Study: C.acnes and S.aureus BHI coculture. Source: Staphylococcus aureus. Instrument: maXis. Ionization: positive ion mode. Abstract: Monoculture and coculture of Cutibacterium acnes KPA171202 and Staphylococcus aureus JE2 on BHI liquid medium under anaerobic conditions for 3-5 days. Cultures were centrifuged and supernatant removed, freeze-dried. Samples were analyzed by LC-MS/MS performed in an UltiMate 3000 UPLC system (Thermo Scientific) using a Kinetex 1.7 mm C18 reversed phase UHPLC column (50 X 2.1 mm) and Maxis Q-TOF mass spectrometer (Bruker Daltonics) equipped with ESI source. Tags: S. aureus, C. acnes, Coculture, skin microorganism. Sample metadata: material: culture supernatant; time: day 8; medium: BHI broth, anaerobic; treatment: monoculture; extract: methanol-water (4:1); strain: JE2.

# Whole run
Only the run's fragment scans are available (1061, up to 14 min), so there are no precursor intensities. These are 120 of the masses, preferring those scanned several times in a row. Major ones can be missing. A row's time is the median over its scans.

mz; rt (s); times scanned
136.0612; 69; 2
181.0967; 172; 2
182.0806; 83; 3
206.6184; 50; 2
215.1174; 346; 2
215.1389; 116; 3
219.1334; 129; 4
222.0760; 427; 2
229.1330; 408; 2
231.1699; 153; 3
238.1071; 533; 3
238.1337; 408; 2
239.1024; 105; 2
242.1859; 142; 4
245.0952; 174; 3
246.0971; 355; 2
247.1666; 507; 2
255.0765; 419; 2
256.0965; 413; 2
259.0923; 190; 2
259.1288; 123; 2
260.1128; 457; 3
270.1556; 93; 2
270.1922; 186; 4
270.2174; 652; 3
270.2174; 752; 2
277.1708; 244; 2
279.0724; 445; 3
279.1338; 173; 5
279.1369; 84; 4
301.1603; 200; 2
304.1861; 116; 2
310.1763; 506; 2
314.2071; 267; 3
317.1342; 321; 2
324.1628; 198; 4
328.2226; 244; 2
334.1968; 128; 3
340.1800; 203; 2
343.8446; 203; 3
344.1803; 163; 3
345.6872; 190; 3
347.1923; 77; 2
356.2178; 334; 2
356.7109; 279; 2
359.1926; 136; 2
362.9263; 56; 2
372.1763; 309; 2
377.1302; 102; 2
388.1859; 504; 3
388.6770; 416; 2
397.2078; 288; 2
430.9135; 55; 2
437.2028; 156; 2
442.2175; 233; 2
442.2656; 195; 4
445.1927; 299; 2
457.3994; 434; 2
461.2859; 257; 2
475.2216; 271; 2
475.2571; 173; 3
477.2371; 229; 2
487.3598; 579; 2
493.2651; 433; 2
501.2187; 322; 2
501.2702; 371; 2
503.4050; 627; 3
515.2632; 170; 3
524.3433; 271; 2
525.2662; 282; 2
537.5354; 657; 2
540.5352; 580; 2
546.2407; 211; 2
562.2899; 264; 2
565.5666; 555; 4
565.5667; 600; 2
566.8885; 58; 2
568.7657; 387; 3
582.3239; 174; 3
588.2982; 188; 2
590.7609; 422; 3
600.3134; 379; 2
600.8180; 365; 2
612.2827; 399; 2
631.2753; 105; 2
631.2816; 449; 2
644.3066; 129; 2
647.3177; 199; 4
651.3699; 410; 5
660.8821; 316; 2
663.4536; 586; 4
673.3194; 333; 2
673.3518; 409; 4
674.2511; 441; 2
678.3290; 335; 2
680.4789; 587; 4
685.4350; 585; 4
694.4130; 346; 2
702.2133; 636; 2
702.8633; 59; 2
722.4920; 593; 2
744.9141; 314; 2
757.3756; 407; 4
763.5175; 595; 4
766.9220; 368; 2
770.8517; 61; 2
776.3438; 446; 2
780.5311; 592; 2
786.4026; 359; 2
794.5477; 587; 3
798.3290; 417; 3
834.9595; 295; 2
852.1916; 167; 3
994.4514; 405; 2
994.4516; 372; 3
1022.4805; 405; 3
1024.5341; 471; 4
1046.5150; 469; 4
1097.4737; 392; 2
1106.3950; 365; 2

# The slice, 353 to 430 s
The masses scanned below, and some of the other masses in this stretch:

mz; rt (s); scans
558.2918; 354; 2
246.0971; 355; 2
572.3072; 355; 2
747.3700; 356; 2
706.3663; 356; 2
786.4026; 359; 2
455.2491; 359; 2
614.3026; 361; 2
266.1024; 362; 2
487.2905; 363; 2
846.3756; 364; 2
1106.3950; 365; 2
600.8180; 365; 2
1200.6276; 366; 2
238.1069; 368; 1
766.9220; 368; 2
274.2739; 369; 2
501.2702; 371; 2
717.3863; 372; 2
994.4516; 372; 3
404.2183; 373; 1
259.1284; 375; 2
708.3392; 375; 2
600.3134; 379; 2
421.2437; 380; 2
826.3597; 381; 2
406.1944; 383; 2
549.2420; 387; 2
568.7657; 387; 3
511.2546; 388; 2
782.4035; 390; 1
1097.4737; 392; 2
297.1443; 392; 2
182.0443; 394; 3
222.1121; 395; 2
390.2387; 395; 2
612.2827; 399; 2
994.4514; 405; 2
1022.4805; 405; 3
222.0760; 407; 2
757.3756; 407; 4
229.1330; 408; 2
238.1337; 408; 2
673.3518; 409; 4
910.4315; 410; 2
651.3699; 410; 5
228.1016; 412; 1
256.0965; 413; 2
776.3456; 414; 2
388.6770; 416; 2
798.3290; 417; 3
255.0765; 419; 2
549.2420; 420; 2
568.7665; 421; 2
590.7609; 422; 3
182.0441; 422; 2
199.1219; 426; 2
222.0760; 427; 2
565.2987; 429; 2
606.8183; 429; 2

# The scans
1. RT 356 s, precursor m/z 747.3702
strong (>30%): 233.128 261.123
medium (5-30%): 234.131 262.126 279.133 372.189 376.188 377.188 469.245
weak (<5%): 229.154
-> Likely formula C39H50N6O9 ([M+H]+, ion C39H51N6O9+). Estimated probability 0.96.
Peaks: 229.154: C11H21N2O3+; 233.128: C13H17N2O2+; 261.123: C14H17N2O3+; 372.189: C20H26N3O4+

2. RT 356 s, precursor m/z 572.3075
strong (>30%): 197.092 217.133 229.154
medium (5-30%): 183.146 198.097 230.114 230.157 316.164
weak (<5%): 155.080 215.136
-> Likely formula C29H41N5O7 ([M+H]+, ion C29H42N5O7+). Estimated probability 0.96.
Peaks: 155.080: C7H11N2O2+; 197.092: C9H13N2O3+; 217.133: C13H17N2O+; 229.154: C11H21N2O3+; 316.164: C17H22N3O3+

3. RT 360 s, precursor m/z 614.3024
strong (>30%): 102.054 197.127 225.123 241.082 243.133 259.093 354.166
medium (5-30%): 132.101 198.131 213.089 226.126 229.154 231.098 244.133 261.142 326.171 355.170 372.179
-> Ion formula C27H44N5O11+; adduct and structure open. Estimated probability 0.91.
Peaks: 102.054: C4H8NO2+; 132.101: C6H14NO2+; 197.127: C10H17N2O2+; 213.089: C12H11N3O+•; 225.123: C11H17N2O3+; 229.154: C11H21N2O3+; 243.133: C11H19N2O4+; 372.179: C21H26NO5+

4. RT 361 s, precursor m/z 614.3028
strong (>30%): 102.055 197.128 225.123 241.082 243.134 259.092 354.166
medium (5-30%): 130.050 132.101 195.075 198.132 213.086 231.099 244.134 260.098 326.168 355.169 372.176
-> Ion formula C27H44N5O11+; adduct and structure open. Estimated probability 0.91.
Peaks: 102.055: C4H8NO2+; 130.050: C5H8NO3+; 132.101: C6H14NO2+; 195.075: C9H11N2O3+; 197.128: C10H17N2O2+; 213.086: C9H13N2O4+; 225.123: C11H17N2O3+; 241.082: C10H13N2O5+; 243.134: C11H19N2O4+; 259.092: C10H15N2O6+; 326.168: C15H24N3O5+; 372.176: C16H26N3O7+

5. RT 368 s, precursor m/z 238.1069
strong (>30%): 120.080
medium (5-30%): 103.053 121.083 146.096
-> [M+H]+ of C12H15NO4: N-lactoyl-phenylalanine, CC(O)C(=O)NC(Cc1ccccc1)C(=O)O. Estimated probability 0.92. Class: Carboxylic acids and derivatives.
Ranked candidates for C12H15NO4 [M+H]+: N-lactoyl-phenylalanine, CC(O)C(=O)NC(Cc1ccccc1)C(=O)O, p=92%; not listed, p=8%
Peaks: 103.053: C8H7+; 120.080: C8H10N+ phenylalanine immonium; 146.096: C10H12N+

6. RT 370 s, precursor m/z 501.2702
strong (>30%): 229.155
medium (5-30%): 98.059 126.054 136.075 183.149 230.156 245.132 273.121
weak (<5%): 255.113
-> Likely formula C26H36N4O6 ([M+H]+, ion C26H37N4O6+). Estimated probability 0.93.
Ranked candidates for C26H36N4O6 [M+H]+: CCC(C)C(NC(=O)C1CCCN1C(=O)C(Cc1ccccc1)NC(=O)C1CCCN1C=O)C(=O)O (in silico), p=14%; CC(C)CC(NC(=O)C1CCCN1C(=O)C(Cc1ccccc1)NC(=O)C1CCCN1C=O)C(=O)O (in silico), p=7%; not listed, p=79%
Peaks: 98.059: C5H8NO+; 126.054: C6H8NO2+; 136.075: C8H10NO+; 183.149: C10H19N2O+; 229.155: C11H21N2O3+; 245.132: C19H17+; 273.121: C15H17N2O3+

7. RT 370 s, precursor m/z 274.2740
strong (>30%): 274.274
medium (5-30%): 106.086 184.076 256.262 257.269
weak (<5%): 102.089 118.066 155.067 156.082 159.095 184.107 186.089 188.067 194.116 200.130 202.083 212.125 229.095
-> Ion formula C16H36NO2+; adduct and structure open. Estimated probability 0.99.
Ranked candidates for C16H32O2 [M+NH4]+: Palmitic acid, CCCCCCCCCCCCCCCC(=O)O, p=24%; not listed, p=76%
Peaks: 106.086: C4H12NO2+; 256.262: C16H34NO+; 274.274: precursor

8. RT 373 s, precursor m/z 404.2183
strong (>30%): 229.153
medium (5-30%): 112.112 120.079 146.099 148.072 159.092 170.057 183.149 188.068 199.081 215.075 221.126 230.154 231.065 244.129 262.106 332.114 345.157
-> Fragments with one fitting formula: 112.112 C7H14N+.

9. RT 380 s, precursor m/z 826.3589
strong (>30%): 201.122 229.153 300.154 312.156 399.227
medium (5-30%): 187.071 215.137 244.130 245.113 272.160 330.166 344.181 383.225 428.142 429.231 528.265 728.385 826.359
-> Unknown.

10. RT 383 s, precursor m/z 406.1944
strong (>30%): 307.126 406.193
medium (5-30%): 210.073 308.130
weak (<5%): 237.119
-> Likely formula C18H29N3O6 ([M+Na]+, ion C18H29N3NaO6+). Estimated probability 0.95.
Peaks: 210.073: C8H13NNaO4+; 237.119: C10H18N2NaO3+; 307.126: C13H20N2NaO5+; 406.193: precursor

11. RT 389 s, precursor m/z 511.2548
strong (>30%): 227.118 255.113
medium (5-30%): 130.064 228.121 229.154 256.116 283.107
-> Likely formula C27H34N4O6 ([M+H]+, ion C27H35N4O6+). Estimated probability 0.95.
Peaks: 130.064: C9H8N+; 227.118: C14H15N2O+; 229.154: C11H21N2O3+; 255.113: C15H15N2O2+; 283.107: C16H15N2O3+

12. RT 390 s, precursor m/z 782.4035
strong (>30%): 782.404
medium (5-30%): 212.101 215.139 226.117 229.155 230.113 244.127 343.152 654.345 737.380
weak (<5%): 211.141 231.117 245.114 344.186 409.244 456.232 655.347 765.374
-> Neutral losses: NH3 to 765.374, CH3NO to 737.380.

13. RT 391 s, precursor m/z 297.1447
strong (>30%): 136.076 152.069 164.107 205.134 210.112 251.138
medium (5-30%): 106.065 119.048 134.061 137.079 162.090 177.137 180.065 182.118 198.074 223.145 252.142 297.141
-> Likely formula C14H20N2O5 ([M+H]+, ion C14H21N2O5+). Estimated probability 0.95. Class: Carboxylic acids and derivatives.
Peaks: 106.065: C7H8N+; 119.048: C8H7O+; 136.076: C8H10NO+; 152.069: C8H10NO2+; 162.090: C10H12NO+; 164.107: C10H14NO+; 177.137: C11H17N2+; 180.065: C9H10NO3+; 210.112: C11H16NO3+; 251.138: C13H19N2O3+; 297.141: precursor

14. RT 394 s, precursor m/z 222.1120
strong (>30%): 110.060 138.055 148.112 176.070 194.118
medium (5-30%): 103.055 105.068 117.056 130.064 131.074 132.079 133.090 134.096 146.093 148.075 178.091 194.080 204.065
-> Likely formula C12H15NO3 ([M+H]+, ion C12H16NO3+). Estimated probability 0.97.
Peaks: 103.055: C8H7+; 105.068: C8H9+; 110.060: C6H8NO+; 117.056: C8H7N+•; 130.064: C9H8N+; 132.079: C9H10N+; 134.096: C9H12N+; 138.055: C7H8NO2+; 148.075: C9H10NO+; 148.112: C10H14N+; 176.070: C10H10NO2+; 194.080: C10H12NO3+; 194.118: C11H16NO2+

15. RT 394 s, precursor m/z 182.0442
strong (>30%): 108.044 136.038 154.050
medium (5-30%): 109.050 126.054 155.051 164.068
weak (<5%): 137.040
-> Likely formula C8H7NO4 ([M+H]+, ion C8H8NO4+). Estimated probability 0.94.
Peaks: 108.044: C6H6NO+; 126.054: C6H8NO2+; 136.038: C7H6NO2+; 154.050: C7H8NO3+

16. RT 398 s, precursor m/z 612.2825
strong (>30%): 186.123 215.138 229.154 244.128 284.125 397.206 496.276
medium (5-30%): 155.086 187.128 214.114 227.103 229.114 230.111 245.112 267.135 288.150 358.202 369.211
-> Unassigned.

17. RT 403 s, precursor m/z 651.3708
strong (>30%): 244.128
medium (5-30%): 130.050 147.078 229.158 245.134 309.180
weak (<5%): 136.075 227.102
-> Ion formula C31H51N6O9+; adduct and structure open. Estimated probability 0.95.
Peaks: 130.050: C5H8NO3+; 136.075: C8H10NO+; 147.078: C8H9N3+•; 227.102: C10H15N2O4+; 229.158: C16H21O+; 244.128: C10H18N3O4+

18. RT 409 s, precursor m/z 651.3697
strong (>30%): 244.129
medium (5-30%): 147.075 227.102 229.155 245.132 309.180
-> Ion formula C31H51N6O9+; adduct and structure open. Estimated probability 0.95.
Peaks: 147.075: C5H11N2O3+; 244.129: C10H18N3O4+

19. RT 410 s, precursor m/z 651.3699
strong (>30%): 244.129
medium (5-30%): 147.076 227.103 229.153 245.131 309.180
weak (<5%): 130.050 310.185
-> Ion formula C31H51N6O9+; adduct and structure open. Estimated probability 0.95.
Peaks: 130.050: C5H8NO3+; 147.076: C5H11N2O3+; 227.103: C11H11N6+; 229.153: C11H21N2O3+; 244.129: C10H18N3O4+

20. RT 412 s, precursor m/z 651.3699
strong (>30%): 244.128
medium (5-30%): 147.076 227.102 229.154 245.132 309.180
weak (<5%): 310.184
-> Ion formula C31H51N6O9+; adduct and structure open. Estimated probability 0.95.
Peaks: 147.076: C5H11N2O3+; 229.154: C11H21N2O3+; 244.128: C10H18N3O4+

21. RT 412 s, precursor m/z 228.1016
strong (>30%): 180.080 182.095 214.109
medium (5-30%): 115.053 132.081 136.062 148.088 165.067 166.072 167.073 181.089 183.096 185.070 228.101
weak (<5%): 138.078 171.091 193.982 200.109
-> Likely formula C14H13NO2 ([M+H]+, ion C14H14NO2+). Estimated probability 0.95.
Ranked candidates for C14H13NO2 [M+H]+: 2-(2-anilinophenyl)acetic acid, O=C(O)Cc1ccccc1Nc1ccccc1, p=42%; 1,2,3,4-tetrahydrobenzo[f]quinoline-3-carboxylic acid, O=C(O)C1CCc2c(ccc3ccccc23)N1, p=5%; not listed, p=53%
Peaks: 115.053: C9H7+; 132.081: C9H10N+; 167.073: C12H9N+•; 180.080: C13H10N+; 182.095: C13H12N+; 228.101: precursor

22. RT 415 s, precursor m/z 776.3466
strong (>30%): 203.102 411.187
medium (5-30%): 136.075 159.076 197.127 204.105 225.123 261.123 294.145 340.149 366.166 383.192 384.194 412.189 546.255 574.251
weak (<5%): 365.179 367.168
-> Likely formula C35H49N7O13 ([M+H]+, ion C35H50N7O13+). Estimated probability 0.95.
Ranked candidates for C35H49N7O13 [M+H]+: CC(C)CC(NC(=O)C1CCC(=O)N1)C(=O)NC(CC(=O)O)C(=O)NC(C)C(=O)NC(Cc1ccc(O)cc1)C(=O)N1CCCC1C(=O)NC(CO)C(=O)O (in silico), p=10%; not listed, p=90%
Peaks: 136.075: C8H10NO+; 159.076: C6H11N2O3+; 197.127: C10H17N2O2+; 203.102: C8H15N2O4+; 225.123: C11H17N2O3+; 261.123: C14H17N2O3+; 411.187: C18H27N4O7+

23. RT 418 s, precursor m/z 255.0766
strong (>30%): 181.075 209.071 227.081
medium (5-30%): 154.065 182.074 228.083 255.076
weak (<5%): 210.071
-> Likely formula C14H10N2O3 ([M+H]+, ion C14H11N2O3+). Estimated probability 1.00.
Ranked candidates for C14H10N2O3 [M+H]+: 9H-Pyrido(3,4-b)indole-3-carboxylic acid, 1-acetyl-, CC(=O)c1nc(C(=O)O)cc2c1[nH]c1ccccc12, p=15%; O=C(O)c1cc2c([nH]c3ccccc32)c(C=CO)n1 (in silico), p=10%; not listed, p=75%
Peaks: 154.065: C11H8N+; 181.075: C12H9N2+; 209.071: C13H9N2O+; 227.081: C13H11N2O2+; 255.076: precursor

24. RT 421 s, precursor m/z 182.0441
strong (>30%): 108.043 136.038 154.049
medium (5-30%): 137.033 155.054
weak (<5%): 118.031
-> Likely formula C8H7NO4 ([M+H]+, ion C8H8NO4+). Estimated probability 0.94.
Peaks: 108.043: C6H6NO+; 136.038: C7H6NO2+; 154.049: C7H8NO3+

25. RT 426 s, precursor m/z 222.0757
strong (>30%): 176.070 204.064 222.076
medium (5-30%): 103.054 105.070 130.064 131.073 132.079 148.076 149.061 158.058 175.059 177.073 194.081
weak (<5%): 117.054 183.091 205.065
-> Likely formula C11H11NO4 ([M+H]+, ion C11H12NO4+). Estimated probability 0.96.
Peaks: 103.054: C8H7+; 117.054: C5H9O3+; 130.064: C9H8N+; 131.073: C9H9N+•; 132.079: C9H10N+; 148.076: C9H10NO+; 158.058: C10H8NO+; 176.070: C10H10NO2+; 204.064: C11H10NO3+; 222.076: precursor

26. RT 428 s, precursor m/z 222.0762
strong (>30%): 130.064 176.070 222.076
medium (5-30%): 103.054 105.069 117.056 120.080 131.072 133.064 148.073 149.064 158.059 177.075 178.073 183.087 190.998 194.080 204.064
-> Likely formula C11H11NO4 ([M+H]+, ion C11H12NO4+). Estimated probability 0.94.
Peaks: 103.054: C8H7+; 105.069: C8H9+; 120.080: C8H10N+; 130.064: C9H8N+; 131.072: C9H9N+•; 133.064: C9H9O+; 158.059: C10H8NO+; 176.070: C10H10NO2+; 194.080: C10H12NO3+; 204.064: C11H10NO3+; 222.076: precursor

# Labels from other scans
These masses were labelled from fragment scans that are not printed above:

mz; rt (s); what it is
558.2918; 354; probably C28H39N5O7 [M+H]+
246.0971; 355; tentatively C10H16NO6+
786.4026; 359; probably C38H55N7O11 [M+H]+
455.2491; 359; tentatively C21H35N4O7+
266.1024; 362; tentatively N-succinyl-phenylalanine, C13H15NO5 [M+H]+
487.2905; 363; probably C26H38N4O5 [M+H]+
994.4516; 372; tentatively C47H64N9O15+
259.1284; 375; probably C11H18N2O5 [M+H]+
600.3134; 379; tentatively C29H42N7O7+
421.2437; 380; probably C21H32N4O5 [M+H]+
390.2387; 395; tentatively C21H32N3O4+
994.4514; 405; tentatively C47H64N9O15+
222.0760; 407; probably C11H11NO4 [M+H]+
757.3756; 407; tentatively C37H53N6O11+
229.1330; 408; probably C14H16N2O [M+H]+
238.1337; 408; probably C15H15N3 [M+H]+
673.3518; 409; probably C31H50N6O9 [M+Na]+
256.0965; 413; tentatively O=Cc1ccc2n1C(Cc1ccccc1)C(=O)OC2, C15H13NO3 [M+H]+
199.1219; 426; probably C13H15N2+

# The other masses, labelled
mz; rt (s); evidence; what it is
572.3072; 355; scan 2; probably C29H41N5O7 [M+H]+
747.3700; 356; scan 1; probably C39H50N6O9 [M+H]+
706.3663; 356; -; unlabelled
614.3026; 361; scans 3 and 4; C27H44N5O11+
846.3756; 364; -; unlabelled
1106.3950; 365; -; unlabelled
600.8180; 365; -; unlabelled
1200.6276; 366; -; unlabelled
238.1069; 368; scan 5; N-lactoyl-phenylalanine, C12H15NO4 [M+H]+
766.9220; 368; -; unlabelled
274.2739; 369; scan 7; C16H36NO2+
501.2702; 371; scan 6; probably C26H36N4O6 [M+H]+
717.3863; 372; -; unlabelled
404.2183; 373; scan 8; unlabelled
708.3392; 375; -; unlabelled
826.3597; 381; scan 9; unlabelled
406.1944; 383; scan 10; probably C18H29N3O6 [M+Na]+
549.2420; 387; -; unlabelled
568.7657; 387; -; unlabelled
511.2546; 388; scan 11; probably C27H34N4O6 [M+H]+
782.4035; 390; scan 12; unlabelled
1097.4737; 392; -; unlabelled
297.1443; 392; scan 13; probably C14H20N2O5 [M+H]+
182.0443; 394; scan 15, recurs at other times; probably C8H7NO4 [M+H]+ (perhaps background, or a peak's tail)
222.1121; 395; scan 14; probably C12H15NO3 [M+H]+
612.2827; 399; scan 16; unlabelled
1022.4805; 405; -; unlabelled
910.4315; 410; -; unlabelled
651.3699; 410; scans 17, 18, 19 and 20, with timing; probably [M+H]+ of the molecule that gives 673.3518 (C31H50N6O9)
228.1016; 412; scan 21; probably C14H13NO2 [M+H]+
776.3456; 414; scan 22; probably C35H49N7O13 [M+H]+
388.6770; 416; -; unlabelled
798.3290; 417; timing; probably [M+Na]+ of the molecule that gives 776.3456 (C35H49N7O13)
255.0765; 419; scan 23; probably C14H10N2O3 [M+H]+
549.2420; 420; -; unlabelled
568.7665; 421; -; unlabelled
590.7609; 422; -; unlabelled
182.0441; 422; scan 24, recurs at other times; probably C8H7NO4 [M+H]+ (perhaps background, or a peak's tail)
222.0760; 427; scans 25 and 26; probably C11H11NO4 [M+H]+
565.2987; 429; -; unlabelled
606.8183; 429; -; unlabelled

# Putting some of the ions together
- At 409 s, 2 masses probably come from one molecule, C31H50N6O9: 673.3518 [M+Na]+ and 651.3699 [M+H]+.
- At 414 s, 2 masses probably come from one molecule, C35H49N7O13: 776.3456 [M+H]+ and 798.3290 [M+Na]+.